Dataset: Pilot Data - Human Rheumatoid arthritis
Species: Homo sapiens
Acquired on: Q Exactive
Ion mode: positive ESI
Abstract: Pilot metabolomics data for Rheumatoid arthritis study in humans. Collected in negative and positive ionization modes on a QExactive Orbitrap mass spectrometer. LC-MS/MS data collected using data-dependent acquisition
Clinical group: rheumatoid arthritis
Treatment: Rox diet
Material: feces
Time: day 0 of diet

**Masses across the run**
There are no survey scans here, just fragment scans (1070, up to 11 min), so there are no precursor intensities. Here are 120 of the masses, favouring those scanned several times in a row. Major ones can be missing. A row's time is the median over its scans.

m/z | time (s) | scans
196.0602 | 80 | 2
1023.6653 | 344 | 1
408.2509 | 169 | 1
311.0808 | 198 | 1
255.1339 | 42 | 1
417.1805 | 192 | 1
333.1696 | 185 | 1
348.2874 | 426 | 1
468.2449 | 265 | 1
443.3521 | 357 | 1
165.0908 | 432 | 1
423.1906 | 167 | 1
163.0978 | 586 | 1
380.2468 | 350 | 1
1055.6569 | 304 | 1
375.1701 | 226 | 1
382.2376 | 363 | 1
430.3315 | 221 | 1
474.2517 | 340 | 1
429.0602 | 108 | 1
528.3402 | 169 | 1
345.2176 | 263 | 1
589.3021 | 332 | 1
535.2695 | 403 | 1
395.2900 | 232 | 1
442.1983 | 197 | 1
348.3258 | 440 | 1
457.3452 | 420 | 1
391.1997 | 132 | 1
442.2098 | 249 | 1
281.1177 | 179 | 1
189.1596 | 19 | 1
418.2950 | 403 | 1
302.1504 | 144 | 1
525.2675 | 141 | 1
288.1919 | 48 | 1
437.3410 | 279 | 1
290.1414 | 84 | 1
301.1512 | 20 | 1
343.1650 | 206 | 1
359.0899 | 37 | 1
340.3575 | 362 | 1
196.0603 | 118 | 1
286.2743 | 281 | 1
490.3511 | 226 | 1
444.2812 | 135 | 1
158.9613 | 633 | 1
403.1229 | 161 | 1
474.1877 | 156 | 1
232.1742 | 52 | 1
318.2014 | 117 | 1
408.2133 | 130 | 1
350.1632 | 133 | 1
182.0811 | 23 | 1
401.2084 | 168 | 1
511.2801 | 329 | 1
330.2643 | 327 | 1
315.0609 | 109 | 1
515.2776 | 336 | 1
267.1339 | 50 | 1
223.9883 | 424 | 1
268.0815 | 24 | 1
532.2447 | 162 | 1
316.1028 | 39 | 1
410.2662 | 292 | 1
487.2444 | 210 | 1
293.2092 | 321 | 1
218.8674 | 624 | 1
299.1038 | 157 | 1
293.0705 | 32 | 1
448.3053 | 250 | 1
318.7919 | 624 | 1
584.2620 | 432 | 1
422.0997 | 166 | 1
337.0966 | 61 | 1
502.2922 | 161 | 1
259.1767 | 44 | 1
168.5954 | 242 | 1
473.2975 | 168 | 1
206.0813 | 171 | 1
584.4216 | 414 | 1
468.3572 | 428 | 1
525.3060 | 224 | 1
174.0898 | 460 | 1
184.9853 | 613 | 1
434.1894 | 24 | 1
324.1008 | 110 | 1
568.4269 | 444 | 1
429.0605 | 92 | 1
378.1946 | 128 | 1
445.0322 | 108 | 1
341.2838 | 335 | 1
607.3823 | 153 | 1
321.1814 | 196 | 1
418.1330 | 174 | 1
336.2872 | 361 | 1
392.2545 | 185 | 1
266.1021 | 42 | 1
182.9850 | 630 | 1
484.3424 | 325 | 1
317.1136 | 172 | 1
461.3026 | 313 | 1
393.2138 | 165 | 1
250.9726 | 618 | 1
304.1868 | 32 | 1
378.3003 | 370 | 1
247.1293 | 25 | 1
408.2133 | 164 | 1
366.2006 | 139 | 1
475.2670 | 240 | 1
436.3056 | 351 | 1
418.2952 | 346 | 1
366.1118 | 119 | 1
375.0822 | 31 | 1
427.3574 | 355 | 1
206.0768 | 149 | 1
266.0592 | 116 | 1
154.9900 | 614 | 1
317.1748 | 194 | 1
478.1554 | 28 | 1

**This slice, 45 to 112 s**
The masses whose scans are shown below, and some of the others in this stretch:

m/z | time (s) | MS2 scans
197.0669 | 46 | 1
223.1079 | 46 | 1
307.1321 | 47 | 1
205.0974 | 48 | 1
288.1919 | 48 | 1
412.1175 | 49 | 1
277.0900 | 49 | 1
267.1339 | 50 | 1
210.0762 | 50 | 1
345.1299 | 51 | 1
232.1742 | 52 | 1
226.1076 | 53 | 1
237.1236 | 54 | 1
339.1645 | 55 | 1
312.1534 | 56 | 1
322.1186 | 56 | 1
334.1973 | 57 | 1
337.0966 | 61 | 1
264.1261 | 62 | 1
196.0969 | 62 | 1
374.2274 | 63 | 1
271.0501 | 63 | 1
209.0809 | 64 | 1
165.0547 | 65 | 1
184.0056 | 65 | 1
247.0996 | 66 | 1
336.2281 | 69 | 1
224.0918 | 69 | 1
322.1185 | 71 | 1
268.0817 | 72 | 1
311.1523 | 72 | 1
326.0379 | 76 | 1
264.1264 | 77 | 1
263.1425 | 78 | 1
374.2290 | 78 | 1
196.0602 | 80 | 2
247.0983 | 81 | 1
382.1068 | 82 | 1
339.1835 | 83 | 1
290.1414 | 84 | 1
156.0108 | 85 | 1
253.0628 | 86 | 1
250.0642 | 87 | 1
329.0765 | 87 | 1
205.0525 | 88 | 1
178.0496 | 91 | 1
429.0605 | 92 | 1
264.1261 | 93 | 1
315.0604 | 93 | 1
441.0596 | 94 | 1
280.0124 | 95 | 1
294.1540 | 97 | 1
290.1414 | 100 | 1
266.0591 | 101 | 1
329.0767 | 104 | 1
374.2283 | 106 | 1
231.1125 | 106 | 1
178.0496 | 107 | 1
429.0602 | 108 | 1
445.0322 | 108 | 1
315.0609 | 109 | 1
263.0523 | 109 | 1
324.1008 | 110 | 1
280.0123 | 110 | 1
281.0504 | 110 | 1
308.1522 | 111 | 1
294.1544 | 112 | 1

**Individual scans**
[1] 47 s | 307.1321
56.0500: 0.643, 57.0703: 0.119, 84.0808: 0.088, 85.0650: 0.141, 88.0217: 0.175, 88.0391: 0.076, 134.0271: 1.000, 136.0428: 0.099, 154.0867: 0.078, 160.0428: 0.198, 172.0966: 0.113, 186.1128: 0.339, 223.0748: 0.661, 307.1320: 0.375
C12H22N2O5S, [M+H]+: CCCCC(=O)NC(CCSCC(N)C(=O)O)C(=O)O or an isomer (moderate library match).
Peak formulas, by exact mass:
56.0500 C3H6N+
57.0703 C4H9+
84.0808 C5H10N+
85.0650 C5H9O+
88.0217 C3H6NS+
88.0391 C3H6NO2+
134.0271 C4H8NO2S+
136.0428 C4H10NO2S+
154.0867 C8H12NO2+
160.0428 C6H10NO2S+
172.0966 C8H14NO3+
186.1128 C9H16NO3+
223.0748 C7H15N2O4S+ (C5H8O lost)
307.1320 C12H23N2O5S+ (precursor)

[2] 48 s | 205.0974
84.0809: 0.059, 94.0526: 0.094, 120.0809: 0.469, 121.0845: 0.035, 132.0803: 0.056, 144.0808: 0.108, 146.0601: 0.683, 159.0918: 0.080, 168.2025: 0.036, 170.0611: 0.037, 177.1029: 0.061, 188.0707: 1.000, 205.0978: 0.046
Ion formula C11H13N2O2+; adduct and structure open. Estimated probability 1.00.
Chance of each structure for C11H12N2O2 [M+H]+:
O=C1CNC(=O)C(Cc2ccccc2)N1 0.24
something else 0.76
Peak formulas, by exact mass:
84.0809 C5H10N+
120.0809 C8H10N+ (C3H3NO2 lost)
132.0803 C9H10N+ (C2H3NO2 lost)
144.0808 C10H10N+ (CH3NO2 lost)
146.0601 C9H8NO+ (C2H5NO lost)
159.0918 C10H11N2+ (CH2O2 lost)
177.1029 C10H13N2O+ (CO lost)
188.0707 C11H10NO2+ (NH3 lost)
205.0978 C11H13N2O2+ (precursor)

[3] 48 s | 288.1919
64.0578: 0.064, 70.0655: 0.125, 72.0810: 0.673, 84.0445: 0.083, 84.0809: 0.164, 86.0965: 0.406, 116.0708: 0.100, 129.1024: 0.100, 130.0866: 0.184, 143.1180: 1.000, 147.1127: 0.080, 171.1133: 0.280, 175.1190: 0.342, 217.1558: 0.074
Ion C13H26N3O4+, likely [M+H]+ of C13H25N3O4; structure open. Estimated probability 0.93.
Peak formulas, by exact mass:
70.0655 C4H8N+
72.0810 C4H10N+
84.0445 C4H6NO+
84.0809 C5H10N+
86.0965 C5H12N+
116.0708 C5H10NO2+
129.1024 C6H13N2O+
130.0866 C6H12NO2+
143.1180 C7H15N2O+
147.1127 C6H15N2O2+
171.1133 C8H15N2O2+

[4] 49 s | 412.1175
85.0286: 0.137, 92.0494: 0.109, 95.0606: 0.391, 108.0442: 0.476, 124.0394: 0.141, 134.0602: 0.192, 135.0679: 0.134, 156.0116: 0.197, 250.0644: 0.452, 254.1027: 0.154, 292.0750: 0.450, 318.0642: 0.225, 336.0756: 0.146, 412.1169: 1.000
Likely O=S(=O)(Nc1ccccn1)c1ccc(NC2OC(CO)C(O)C(O)C2O)cc1 (C17H21N3O7S, [M+H]+). Estimated probability 0.75.
Chance of each structure for C17H21N3O7S [M+H]+:
O=S(=O)(Nc1ccccn1)c1ccc(NC2OC(CO)C(O)C(O)C2O)cc1 0.75
something else 0.25
Peak formulas, by exact mass:
85.0286 C4H5O2+
92.0494 C6H6N+
95.0606 C5H7N2+ (piece *Nc1ccccn1)
108.0442 C6H6NO+
124.0394 C6H6NO2+
134.0602 C8H8NO+
135.0679 C8H9NO+•
156.0116 C6H6NO2S+
250.0644 C11H12N3O2S+ (piece *Nc1ccc(S(=O)(=O)Nc2ccccn2)cc1)
254.1027 C12H16NO5+ (piece *c1ccc(NC2OC(CO)C(O)C(O)C2O)cc1)
292.0750 C13H14N3O3S+
318.0642 C12H16NO7S+ (piece *S(=O)(=O)c1ccc(NC2OC(CO)C(O)C(O)C2O)cc1)
412.1169 C17H22N3O7S+ (precursor)

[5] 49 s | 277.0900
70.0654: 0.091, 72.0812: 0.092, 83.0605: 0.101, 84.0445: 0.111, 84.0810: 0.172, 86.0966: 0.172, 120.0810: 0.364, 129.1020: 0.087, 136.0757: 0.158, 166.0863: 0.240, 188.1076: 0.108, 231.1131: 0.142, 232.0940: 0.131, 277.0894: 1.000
By mass alone: 129.1020 C6H13N2O+, 86.0966 C5H12N+, 84.0810 C5H10N+, 84.0445 C4H6NO+, 83.0605 C4H7N2+, 72.0812 C4H10N+, 70.0654 C4H8N+.

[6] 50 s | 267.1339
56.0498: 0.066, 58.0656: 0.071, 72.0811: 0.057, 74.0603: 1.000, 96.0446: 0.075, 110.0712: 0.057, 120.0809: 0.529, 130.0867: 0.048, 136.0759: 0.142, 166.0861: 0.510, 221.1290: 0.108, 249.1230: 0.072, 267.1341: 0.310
Level 2: H-Thr-Phe-OH | C13H18N2O4 | [M+H]+ | CC(O)C(N)C(=O)NC(Cc1ccccc1)C(=O)O.
Peak formulas, by exact mass:
56.0498 C3H6N+
58.0656 C3H8N+
72.0811 C4H10N+
74.0603 C3H8NO+
120.0809 C8H10N+ phenylalanine immonium
136.0759 C8H10NO+
166.0861 C9H12NO2+ (piece *NC(Cc1ccccc1)C(=O)O)
221.1290 C12H17N2O2+ (CH2O2 lost)
249.1230 C13H17N2O3+ (H2O lost)
267.1341 C13H19N2O4+ (precursor)

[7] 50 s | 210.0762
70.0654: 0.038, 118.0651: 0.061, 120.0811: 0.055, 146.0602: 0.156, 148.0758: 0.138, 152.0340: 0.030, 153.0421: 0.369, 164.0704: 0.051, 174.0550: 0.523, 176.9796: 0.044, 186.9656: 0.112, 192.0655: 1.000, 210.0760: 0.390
Ion C10H12NO4+, likely [M+H]+ of C10H11NO4; structure open. Estimated probability 0.94.
Chance of each structure for C10H11NO4 [M+H]+:
CC(=O)CNc1cc(C(=O)O)ccc1O 0.24
something else 0.76
Peak formulas, by exact mass:
118.0651 C8H8N+ (C2H4O4 lost)
120.0811 C8H10N+ (C2H2O4 lost)
146.0602 C9H8NO+ (CH2O2 + H2O lost)
148.0758 C9H10NO+ (CH2O3 lost)
153.0421 C7H7NO3+•
164.0704 C9H10NO2+ (CH2O2 lost)
174.0550 C10H8NO2+ (2 H2O lost)
192.0655 C10H10NO3+ (H2O lost)
210.0760 C10H12NO4+ (precursor)

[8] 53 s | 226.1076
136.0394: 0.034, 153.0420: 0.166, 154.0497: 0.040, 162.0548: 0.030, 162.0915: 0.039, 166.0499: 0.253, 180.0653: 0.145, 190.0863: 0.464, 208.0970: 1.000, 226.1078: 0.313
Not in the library, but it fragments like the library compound (O=C(O)c1ccc(O)c(NCC(O)CO)c1) offset by -1.9793 = +CH2 -O. Formula C11H15NO4, [M+H]+.
Peak formulas, by exact mass:
136.0394 C7H6NO2+ (C4H10O2 lost)
153.0420 C7H7NO3+•
154.0497 C7H8NO3+ (C4H8O lost)
162.0548 C9H8NO2+
162.0915 C10H12NO+ (CH2O2 + H2O lost)
166.0499 C8H8NO3+ (C3H8O lost)
180.0653 C9H10NO3+ (C2H6O lost)
190.0863 C11H12NO2+ (2 H2O lost)
208.0970 C11H14NO3+ (H2O lost)
226.1078 C11H16NO4+ (precursor)

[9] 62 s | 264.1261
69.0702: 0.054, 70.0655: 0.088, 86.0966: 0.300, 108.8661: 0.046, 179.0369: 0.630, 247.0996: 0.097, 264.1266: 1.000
Likely Didesethyl Chloroquine, CC(CCCN)Nc1ccnc2cc(Cl)ccc12 (C14H18ClN3, [M+H]+). Estimated probability 0.84.
Chance of each structure for C14H18ClN3 [M+H]+:
Didesethyl Chloroquine, CC(CCCN)Nc1ccnc2cc(Cl)ccc12 0.84
something else 0.16
Peak formulas, by exact mass:
69.0702 C5H9+
70.0655 C4H8N+
86.0966 C5H12N+ (piece *C(C)CCCN)
179.0369 C9H8ClN2+ (piece *Nc1ccnc2cc(Cl)ccc12)
247.0996 C14H16ClN2+ (NH3 lost)
264.1266 C14H19ClN3+ (precursor)

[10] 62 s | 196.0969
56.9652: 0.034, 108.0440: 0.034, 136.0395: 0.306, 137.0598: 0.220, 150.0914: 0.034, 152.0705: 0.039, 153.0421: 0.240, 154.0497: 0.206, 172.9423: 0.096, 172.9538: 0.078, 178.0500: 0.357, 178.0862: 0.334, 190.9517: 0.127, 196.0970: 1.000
Ion C10H14NO3+, likely [M+H]+ of C10H13NO3; structure open. Estimated probability 0.95.
Peak formulas, by exact mass:
108.0440 C6H6NO+ (C4H8O2 lost)
136.0395 C7H6NO2+ (C3H8O lost)
137.0598 C8H9O2+ (C2H5NO lost)
150.0914 C9H12NO+ (CH2O2 lost)
152.0705 C8H10NO2+ (C2H4O lost)
153.0421 C7H7NO3+•
154.0497 C7H8NO3+ (C3H6 lost)
178.0862 C10H12NO2+ (H2O lost)
196.0970 C10H14NO3+ (precursor)

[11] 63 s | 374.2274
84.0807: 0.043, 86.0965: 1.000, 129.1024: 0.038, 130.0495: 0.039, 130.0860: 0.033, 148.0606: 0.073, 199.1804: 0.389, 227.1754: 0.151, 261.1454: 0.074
[M+H]+ of C17H31N3O6; a weak lead is Ile-Ile-Glu, CCC(C)C(N)C(=O)NC(C(=O)NC(CCC(=O)O)C(=O)O)C(C)CC or something close to it. Estimated probability 0.51.
Chance of each structure for C17H31N3O6 [M+H]+:
Ile-Ile-Glu, CCC(C)C(N)C(=O)NC(C(=O)NC(CCC(=O)O)C(=O)O)C(C)CC 0.14
Leu-Leu-Glu, CC(C)CC(N)C(=O)NC(CC(C)C)C(=O)NC(CCC(=O)O)C(=O)O 0.10
Ile-Leu-Glu, CCC(C)C(N)C(=O)NC(CC(C)C)C(=O)NC(CCC(=O)O)C(=O)O 0.07
Leu-Ile-Glu, CCC(C)C(NC(=O)C(N)CC(C)C)C(=O)NC(CCC(=O)O)C(=O)O 0.05
something else 0.64
Peak formulas, by exact mass:
84.0807 C5H10N+
86.0965 C5H12N+
148.0606 C5H10NO4+
199.1804 C11H23N2O+
227.1754 C12H23N2O2+
261.1454 C11H21N2O5+

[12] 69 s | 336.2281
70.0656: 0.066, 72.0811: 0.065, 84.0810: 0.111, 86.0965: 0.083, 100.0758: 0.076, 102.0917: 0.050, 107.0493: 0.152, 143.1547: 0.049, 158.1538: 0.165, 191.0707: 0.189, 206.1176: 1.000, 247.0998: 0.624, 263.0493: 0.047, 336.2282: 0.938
Ion C18H30N3O3+, likely [M+H]+ of C18H29N3O3; structure open. A better scan would help confirm this. Estimated probability 0.92.
Chance of each structure for C18H29N3O3 [M+H]+:
CC(=O)NCCCCNCCCNC(=O)CCc1ccc(O)cc1 (in silico) 0.20
something else 0.80
Peak formulas, by exact mass:
70.0656 C4H8N+
72.0811 C4H10N+
84.0810 C5H10N+
86.0965 C5H12N+
100.0758 C5H10NO+
102.0917 C5H12NO+
107.0493 C7H7O+
143.1547 C8H19N2+
158.1538 C9H20NO+
191.0707 C11H11O3+
206.1176 C12H16NO2+
336.2282 C18H30N3O3+ (precursor)

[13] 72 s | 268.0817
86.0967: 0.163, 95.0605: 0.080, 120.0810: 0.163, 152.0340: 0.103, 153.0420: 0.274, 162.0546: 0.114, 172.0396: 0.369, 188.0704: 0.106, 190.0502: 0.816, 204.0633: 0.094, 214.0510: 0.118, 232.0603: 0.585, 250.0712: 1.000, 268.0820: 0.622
Ion C12H14NO6+, likely [M+H]+ of C12H13NO6; structure open. Estimated probability 0.86.
Peak formulas, by exact mass:
120.0810 C8H10N+
152.0340 C7H6NO3+
153.0420 C7H7NO3+•
162.0546 C9H8NO2+
172.0396 C10H6NO2+
188.0704 C11H10NO2+ (CH4O4 lost)
190.0502 C10H8NO3+ (C2H6O3 lost)
232.0603 C12H10NO4+ (2 H2O lost)
250.0712 C12H12NO5+ (H2O lost)
268.0820 C12H14NO6+ (precursor)

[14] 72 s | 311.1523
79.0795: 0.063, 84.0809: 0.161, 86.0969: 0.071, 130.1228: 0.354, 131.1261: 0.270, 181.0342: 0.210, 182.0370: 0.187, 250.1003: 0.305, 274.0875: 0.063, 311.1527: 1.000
By mass alone: 130.1228 C7H16NO+, 86.0969 C5H12N+, 84.0809 C5H10N+.

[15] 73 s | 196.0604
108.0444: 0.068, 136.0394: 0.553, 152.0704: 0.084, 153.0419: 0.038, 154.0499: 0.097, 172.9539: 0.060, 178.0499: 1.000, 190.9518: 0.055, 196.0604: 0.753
Ion C9H10NO4+, likely [M+H]+ of C9H9NO4; structure open. Estimated probability 0.94.
Peak formulas, by exact mass:
108.0444 C6H6NO+ (C3H4O3 lost)
136.0394 C7H6NO2+ (C2H4O2 lost)
152.0704 C8H10NO2+ (CO2 lost)
154.0499 C7H8NO3+ (C2H2O lost)
178.0499 C9H8NO3+ (H2O lost)
196.0604 C9H10NO4+ (precursor)

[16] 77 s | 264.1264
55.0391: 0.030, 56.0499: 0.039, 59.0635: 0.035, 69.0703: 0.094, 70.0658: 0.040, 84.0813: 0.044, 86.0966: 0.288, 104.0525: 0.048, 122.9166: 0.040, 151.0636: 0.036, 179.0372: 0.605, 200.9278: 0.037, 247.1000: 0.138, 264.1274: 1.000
Likely Didesethyl Chloroquine, CC(CCCN)Nc1ccnc2cc(Cl)ccc12 (C14H18ClN3, [M+H]+). Estimated probability 0.82.
Chance of each structure for C14H18ClN3 [M+H]+:
Didesethyl Chloroquine, CC(CCCN)Nc1ccnc2cc(Cl)ccc12 0.82
something else 0.18
Peak formulas, by exact mass:
56.0499 C3H6N+
69.0703 C5H9+
70.0658 C4H8N+
84.0813 C5H10N+
86.0966 C5H12N+ (piece *C(C)CCCN)
179.0372 C9H8ClN2+ (piece *Nc1ccnc2cc(Cl)ccc12)
247.1000 C14H16ClN2+ (NH3 lost)
264.1274 C14H19ClN3+ (precursor)

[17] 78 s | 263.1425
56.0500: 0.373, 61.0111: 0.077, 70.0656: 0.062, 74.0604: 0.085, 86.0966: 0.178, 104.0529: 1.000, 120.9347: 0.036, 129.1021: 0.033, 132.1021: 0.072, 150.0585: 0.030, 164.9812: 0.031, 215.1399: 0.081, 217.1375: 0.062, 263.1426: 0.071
Ion C11H23N2O3S+, likely [M+H]+ of C11H22N2O3S; structure open. Estimated probability 0.99. Class: Carboxylic acids and derivatives.
Peak formulas, by exact mass:
56.0500 C3H6N+
61.0111 C2H5S+
70.0656 C4H8N+
74.0604 C3H8NO+
86.0966 C5H12N+
104.0529 C4H10NS+
132.1021 C6H14NO2+
215.1399 C10H19N2O3+ (CH4S lost)
217.1375 C10H21N2OS+ (CH2O2 lost)
263.1426 C11H23N2O3S+ (precursor)

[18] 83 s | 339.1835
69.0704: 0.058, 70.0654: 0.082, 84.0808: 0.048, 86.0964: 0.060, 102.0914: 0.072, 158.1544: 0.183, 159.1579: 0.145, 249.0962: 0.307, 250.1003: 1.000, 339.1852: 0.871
By mass alone: 158.1544 C9H20NO+, 102.0914 C5H12NO+, 86.0964 C5H12N+, 70.0654 C4H8N+, 69.0704 C5H9+.

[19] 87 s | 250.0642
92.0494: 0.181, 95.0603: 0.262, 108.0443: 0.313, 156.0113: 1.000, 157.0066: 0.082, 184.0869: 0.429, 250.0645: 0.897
Level 2: Sulfapyridine | C11H11N3O2S | [M+H]+ | c1cc(S(=O)(=O)Nc2ccccn2)ccc1N.
Peak formulas, by exact mass:
92.0494 C6H6N+ (piece *c1ccc(N)cc1)
95.0603 C5H7N2+ (piece *Nc1ccccn1)
108.0443 C6H6NO+
156.0113 C6H6NO2S+ (piece *S(=O)(=O)c1ccc(N)cc1)
157.0066 C5H5N2O2S+ (piece *S(=O)(=O)Nc1ccccn1)
184.0869 C11H10N3+ (H2O2S lost)
250.0645 C11H12N3O2S+ (precursor)

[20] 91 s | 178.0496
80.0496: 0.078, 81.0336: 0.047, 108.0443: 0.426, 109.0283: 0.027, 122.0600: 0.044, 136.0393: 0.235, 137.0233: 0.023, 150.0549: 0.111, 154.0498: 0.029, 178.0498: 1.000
Ion formula C9H8NO3+; adduct and structure open. Estimated probability 1.00.
Peak formulas, by exact mass:
80.0496 C5H6N+ (C4H2O3 lost)
81.0336 C5H5O+ (C4H3NO2 lost)
108.0443 C6H6NO+ (C3H2O2 lost)
109.0283 C6H5O2+ (C3H3NO lost)
122.0600 C7H8NO+ (C2O2 lost)
136.0393 C7H6NO2+ (C2H2O lost)
137.0233 C7H5O3+ (C2H3N lost)
150.0549 C8H8NO2+ (CO lost)
178.0498 C9H8NO3+ (precursor)

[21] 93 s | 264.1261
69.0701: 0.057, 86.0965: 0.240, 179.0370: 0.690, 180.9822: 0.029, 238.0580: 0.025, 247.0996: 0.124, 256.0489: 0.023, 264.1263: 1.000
Likely Didesethyl Chloroquine, CC(CCCN)Nc1ccnc2cc(Cl)ccc12 (C14H18ClN3, [M+H]+). Estimated probability 0.83.
Chance of each structure for C14H18ClN3 [M+H]+:
Didesethyl Chloroquine, CC(CCCN)Nc1ccnc2cc(Cl)ccc12 0.83
something else 0.17
Peak formulas, by exact mass:
69.0701 C5H9+
86.0965 C5H12N+ (piece *C(C)CCCN)
179.0370 C9H8ClN2+ (piece *Nc1ccnc2cc(Cl)ccc12)
247.0996 C14H16ClN2+ (NH3 lost)
264.1263 C14H19ClN3+ (precursor)

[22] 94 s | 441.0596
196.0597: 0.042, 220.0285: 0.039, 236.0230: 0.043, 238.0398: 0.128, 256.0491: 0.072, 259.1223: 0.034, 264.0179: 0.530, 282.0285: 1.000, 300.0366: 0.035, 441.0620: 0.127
Tentative formulas, best first: C20H14ClN4O6+, score 0.09.

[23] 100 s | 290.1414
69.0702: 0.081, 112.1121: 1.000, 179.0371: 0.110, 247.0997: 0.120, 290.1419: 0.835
Level 3: related to the [M+H]+ ion of Cletoquine, CC(CCCNCCO)Nc1ccnc2cc(Cl)ccc12, with -H2O (-18.0106 Da). That gives C16H21ClN3+. The link is tentative.
Peak formulas, by exact mass:
69.0702 C5H9+
112.1121 C7H14N+
179.0371 C9H8ClN2+
247.0997 C14H16ClN2+ (C2H5N lost)
290.1419 C16H21ClN3+ (precursor)

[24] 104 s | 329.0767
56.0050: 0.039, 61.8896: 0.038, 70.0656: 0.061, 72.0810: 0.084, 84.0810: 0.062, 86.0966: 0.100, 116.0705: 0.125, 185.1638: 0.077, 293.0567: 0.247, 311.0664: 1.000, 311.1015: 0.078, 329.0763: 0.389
Ion C16H13N2O6+, likely [M+H]+ of C16H12N2O6; structure open. Estimated probability 0.91.
Chance of each structure for C16H12N2O6 [M+H]+:
Actinocin, Cc1c2oc3c(C)ccc(C(=O)O)c3nc-2c(C(=O)O)c(N)c1=O 0.21
O=C(O)c1cc(N=CC=Nc2ccc(O)c(C(=O)O)c2)ccc1O 0.11
O=C(O)c1cccc(N=CC=Nc2cccc(C(=O)O)c2O)c1O 0.07
O=C(O)c1cc(C=NN=Cc2ccc(O)c(C(=O)O)c2)ccc1O 0.06
something else 0.55
Peak formulas, by exact mass:
293.0567 C16H9N2O4+ (2 H2O lost)
311.0664 C16H11N2O5+ (H2O lost)
329.0763 C16H13N2O6+ (precursor)

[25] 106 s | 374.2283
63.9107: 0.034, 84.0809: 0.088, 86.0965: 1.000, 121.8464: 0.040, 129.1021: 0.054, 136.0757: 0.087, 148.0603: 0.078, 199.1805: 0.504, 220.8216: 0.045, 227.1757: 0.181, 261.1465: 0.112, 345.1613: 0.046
[M+H]+ of C17H31N3O6; a weak lead is Ile-Ile-Glu, CCC(C)C(N)C(=O)NC(C(=O)NC(CCC(=O)O)C(=O)O)C(C)CC or something close to it. Estimated probability 0.51.
Chance of each structure for C17H31N3O6 [M+H]+:
Ile-Ile-Glu, CCC(C)C(N)C(=O)NC(C(=O)NC(CCC(=O)O)C(=O)O)C(C)CC 0.08
Leu-Leu-Glu, CC(C)CC(N)C(=O)NC(CC(C)C)C(=O)NC(CCC(=O)O)C(=O)O 0.08
Ile-Leu-Glu, CCC(C)C(N)C(=O)NC(CC(C)C)C(=O)NC(CCC(=O)O)C(=O)O 0.07
Leu-Ile-Glu, CCC(C)C(NC(=O)C(N)CC(C)C)C(=O)NC(CCC(=O)O)C(=O)O 0.05
something else 0.72
Peak formulas, by exact mass:
84.0809 C5H10N+
86.0965 C5H12N+
129.1021 C6H13N2O+
136.0757 C8H10NO+
148.0603 C5H10NO4+
199.1805 C11H23N2O+
227.1757 C12H23N2O2+
261.1465 C14H19N3O2+•

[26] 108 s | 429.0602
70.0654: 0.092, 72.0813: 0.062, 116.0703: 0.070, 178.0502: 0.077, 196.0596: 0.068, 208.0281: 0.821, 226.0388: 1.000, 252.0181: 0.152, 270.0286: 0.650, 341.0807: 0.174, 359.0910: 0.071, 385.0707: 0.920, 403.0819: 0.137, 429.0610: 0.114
Losses from the precursor: CO2 to 385.0707. By mass alone: 116.0703 C5H10NO2+, 72.0813 C4H10N+, 70.0654 C4H8N+.

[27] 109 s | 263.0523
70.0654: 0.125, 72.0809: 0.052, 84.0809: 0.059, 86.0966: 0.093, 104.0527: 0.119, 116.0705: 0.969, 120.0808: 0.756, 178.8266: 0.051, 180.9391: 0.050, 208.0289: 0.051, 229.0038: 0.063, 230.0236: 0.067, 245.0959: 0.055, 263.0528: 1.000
By mass alone: 116.0705 C5H10NO2+, 86.0966 C5H12N+, 84.0809 C5H10N+, 72.0809 C4H10N+, 70.0654 C4H8N+. Tentative formulas, best first: C9H15N2O3S2+, score 0.19.

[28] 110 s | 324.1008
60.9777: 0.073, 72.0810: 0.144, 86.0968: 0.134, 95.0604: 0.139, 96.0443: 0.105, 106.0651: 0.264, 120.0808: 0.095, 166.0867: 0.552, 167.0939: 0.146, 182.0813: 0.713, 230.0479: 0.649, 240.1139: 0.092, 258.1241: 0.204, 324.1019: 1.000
Ion C14H18N3O4S+, likely [M+H]+ of C14H17N3O4S; structure open. Estimated probability 0.95.
Chance of each structure for C14H17N3O4S [M+H]+:
O=S(=O)(Nc1ccccn1)c1ccc(NCC(O)CO)cc1 (in silico) 0.21
something else 0.79
Peak formulas, by exact mass:
72.0810 C4H10N+
86.0968 C5H12N+
95.0604 C5H7N2+
96.0443 C5H6NO+
106.0651 C7H8N+
120.0808 C8H10N+
166.0867 C9H12NO2+
167.0939 C9H13NO2+•
182.0813 C9H12NO3+
230.0479 C9H12NO4S+ (C5H6N2 lost)
240.1139 C14H14N3O+
258.1241 C14H16N3O2+ (H2O2S lost)
324.1019 C14H18N3O4S+ (precursor)

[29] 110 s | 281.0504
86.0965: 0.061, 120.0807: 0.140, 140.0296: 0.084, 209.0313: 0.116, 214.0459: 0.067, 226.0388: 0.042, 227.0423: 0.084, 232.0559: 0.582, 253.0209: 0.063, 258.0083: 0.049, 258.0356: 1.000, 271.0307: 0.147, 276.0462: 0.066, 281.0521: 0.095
Not annotated.

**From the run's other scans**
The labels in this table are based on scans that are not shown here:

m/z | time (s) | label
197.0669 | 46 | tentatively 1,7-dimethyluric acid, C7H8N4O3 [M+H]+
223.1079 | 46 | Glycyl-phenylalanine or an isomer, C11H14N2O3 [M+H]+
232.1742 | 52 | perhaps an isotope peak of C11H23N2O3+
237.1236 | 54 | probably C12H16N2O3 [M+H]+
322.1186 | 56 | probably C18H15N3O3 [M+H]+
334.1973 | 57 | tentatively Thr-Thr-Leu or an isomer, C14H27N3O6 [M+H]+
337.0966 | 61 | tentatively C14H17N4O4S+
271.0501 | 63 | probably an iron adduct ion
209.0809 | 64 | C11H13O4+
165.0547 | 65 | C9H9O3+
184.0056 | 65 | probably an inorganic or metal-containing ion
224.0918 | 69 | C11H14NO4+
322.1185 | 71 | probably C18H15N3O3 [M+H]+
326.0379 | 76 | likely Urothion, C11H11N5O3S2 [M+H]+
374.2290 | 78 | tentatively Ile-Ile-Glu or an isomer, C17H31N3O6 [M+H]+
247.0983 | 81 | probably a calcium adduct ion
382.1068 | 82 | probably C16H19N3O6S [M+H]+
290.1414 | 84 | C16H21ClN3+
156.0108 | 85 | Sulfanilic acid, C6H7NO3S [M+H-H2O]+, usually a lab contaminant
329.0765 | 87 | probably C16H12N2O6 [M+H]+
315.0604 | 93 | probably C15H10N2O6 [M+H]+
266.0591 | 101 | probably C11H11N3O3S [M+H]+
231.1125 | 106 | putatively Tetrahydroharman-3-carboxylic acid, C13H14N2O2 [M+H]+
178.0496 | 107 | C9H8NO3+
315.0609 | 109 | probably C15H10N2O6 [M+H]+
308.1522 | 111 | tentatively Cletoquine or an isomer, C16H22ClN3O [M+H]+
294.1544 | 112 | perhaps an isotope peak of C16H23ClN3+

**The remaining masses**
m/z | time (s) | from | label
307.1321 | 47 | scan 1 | tentatively CCCCC(=O)NC(CCSCC(N)C(=O)O)C(=O)O or an isomer, C12H22N2O5S [M+H]+
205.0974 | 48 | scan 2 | C11H13N2O2+
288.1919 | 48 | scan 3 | probably C13H25N3O4 [M+H]+
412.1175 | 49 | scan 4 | likely O=S(=O)(Nc1ccccn1)c1ccc(NC2OC(CO)C(O)C(O)C2O)cc1, C17H21N3O7S [M+H]+
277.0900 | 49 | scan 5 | unknown
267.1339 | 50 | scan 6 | putatively H-Thr-Phe-OH, C13H18N2O4 [M+H]+
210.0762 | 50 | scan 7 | probably C10H11NO4 [M+H]+
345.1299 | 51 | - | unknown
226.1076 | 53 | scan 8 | probably C11H15NO4 [M+H]+
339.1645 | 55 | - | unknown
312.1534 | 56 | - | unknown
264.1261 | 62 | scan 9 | likely Didesethyl Chloroquine, C14H18ClN3 [M+H]+
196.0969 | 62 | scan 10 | probably C10H13NO3 [M+H]+
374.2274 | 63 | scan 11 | tentatively Ile-Ile-Glu or an isomer, C17H31N3O6 [M+H]+
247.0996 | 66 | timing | probably [M+H-NH3]+ of the molecule that gives 264.1261 (likely Didesethyl Chloroquine)
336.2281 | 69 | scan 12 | probably C18H29N3O3 [M+H]+
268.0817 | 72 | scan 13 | probably C12H13NO6 [M+H]+
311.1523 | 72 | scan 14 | unknown
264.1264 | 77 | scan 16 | likely Didesethyl Chloroquine, C14H18ClN3 [M+H]+
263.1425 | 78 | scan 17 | probably C11H22N2O3S [M+H]+
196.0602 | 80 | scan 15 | probably C9H9NO4 [M+H]+
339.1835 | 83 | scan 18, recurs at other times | unknown (perhaps background, or a peak's tail)
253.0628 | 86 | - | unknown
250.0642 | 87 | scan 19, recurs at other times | putatively Sulfapyridine, C11H11N3O2S [M+H]+, often an added standard (perhaps background, or a peak's tail)
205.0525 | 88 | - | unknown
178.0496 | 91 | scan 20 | C9H8NO3+
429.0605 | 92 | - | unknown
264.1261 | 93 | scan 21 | likely Didesethyl Chloroquine, C14H18ClN3 [M+H]+
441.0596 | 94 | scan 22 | unknown
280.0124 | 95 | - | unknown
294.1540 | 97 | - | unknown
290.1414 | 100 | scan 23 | C16H21ClN3+
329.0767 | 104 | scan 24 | probably C16H12N2O6 [M+H]+
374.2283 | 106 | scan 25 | tentatively Ile-Ile-Glu or an isomer, C17H31N3O6 [M+H]+
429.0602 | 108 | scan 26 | unknown
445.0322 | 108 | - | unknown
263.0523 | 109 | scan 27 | unknown
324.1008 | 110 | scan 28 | probably C14H17N3O4S [M+H]+
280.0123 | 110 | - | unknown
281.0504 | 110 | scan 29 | unknown

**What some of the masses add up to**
- At 62 s, 2 masses probably come from one molecule, likely Didesethyl Chloroquine (C14H18ClN3): 264.1261 [M+H]+ and 247.0996 [M+H-NH3]+.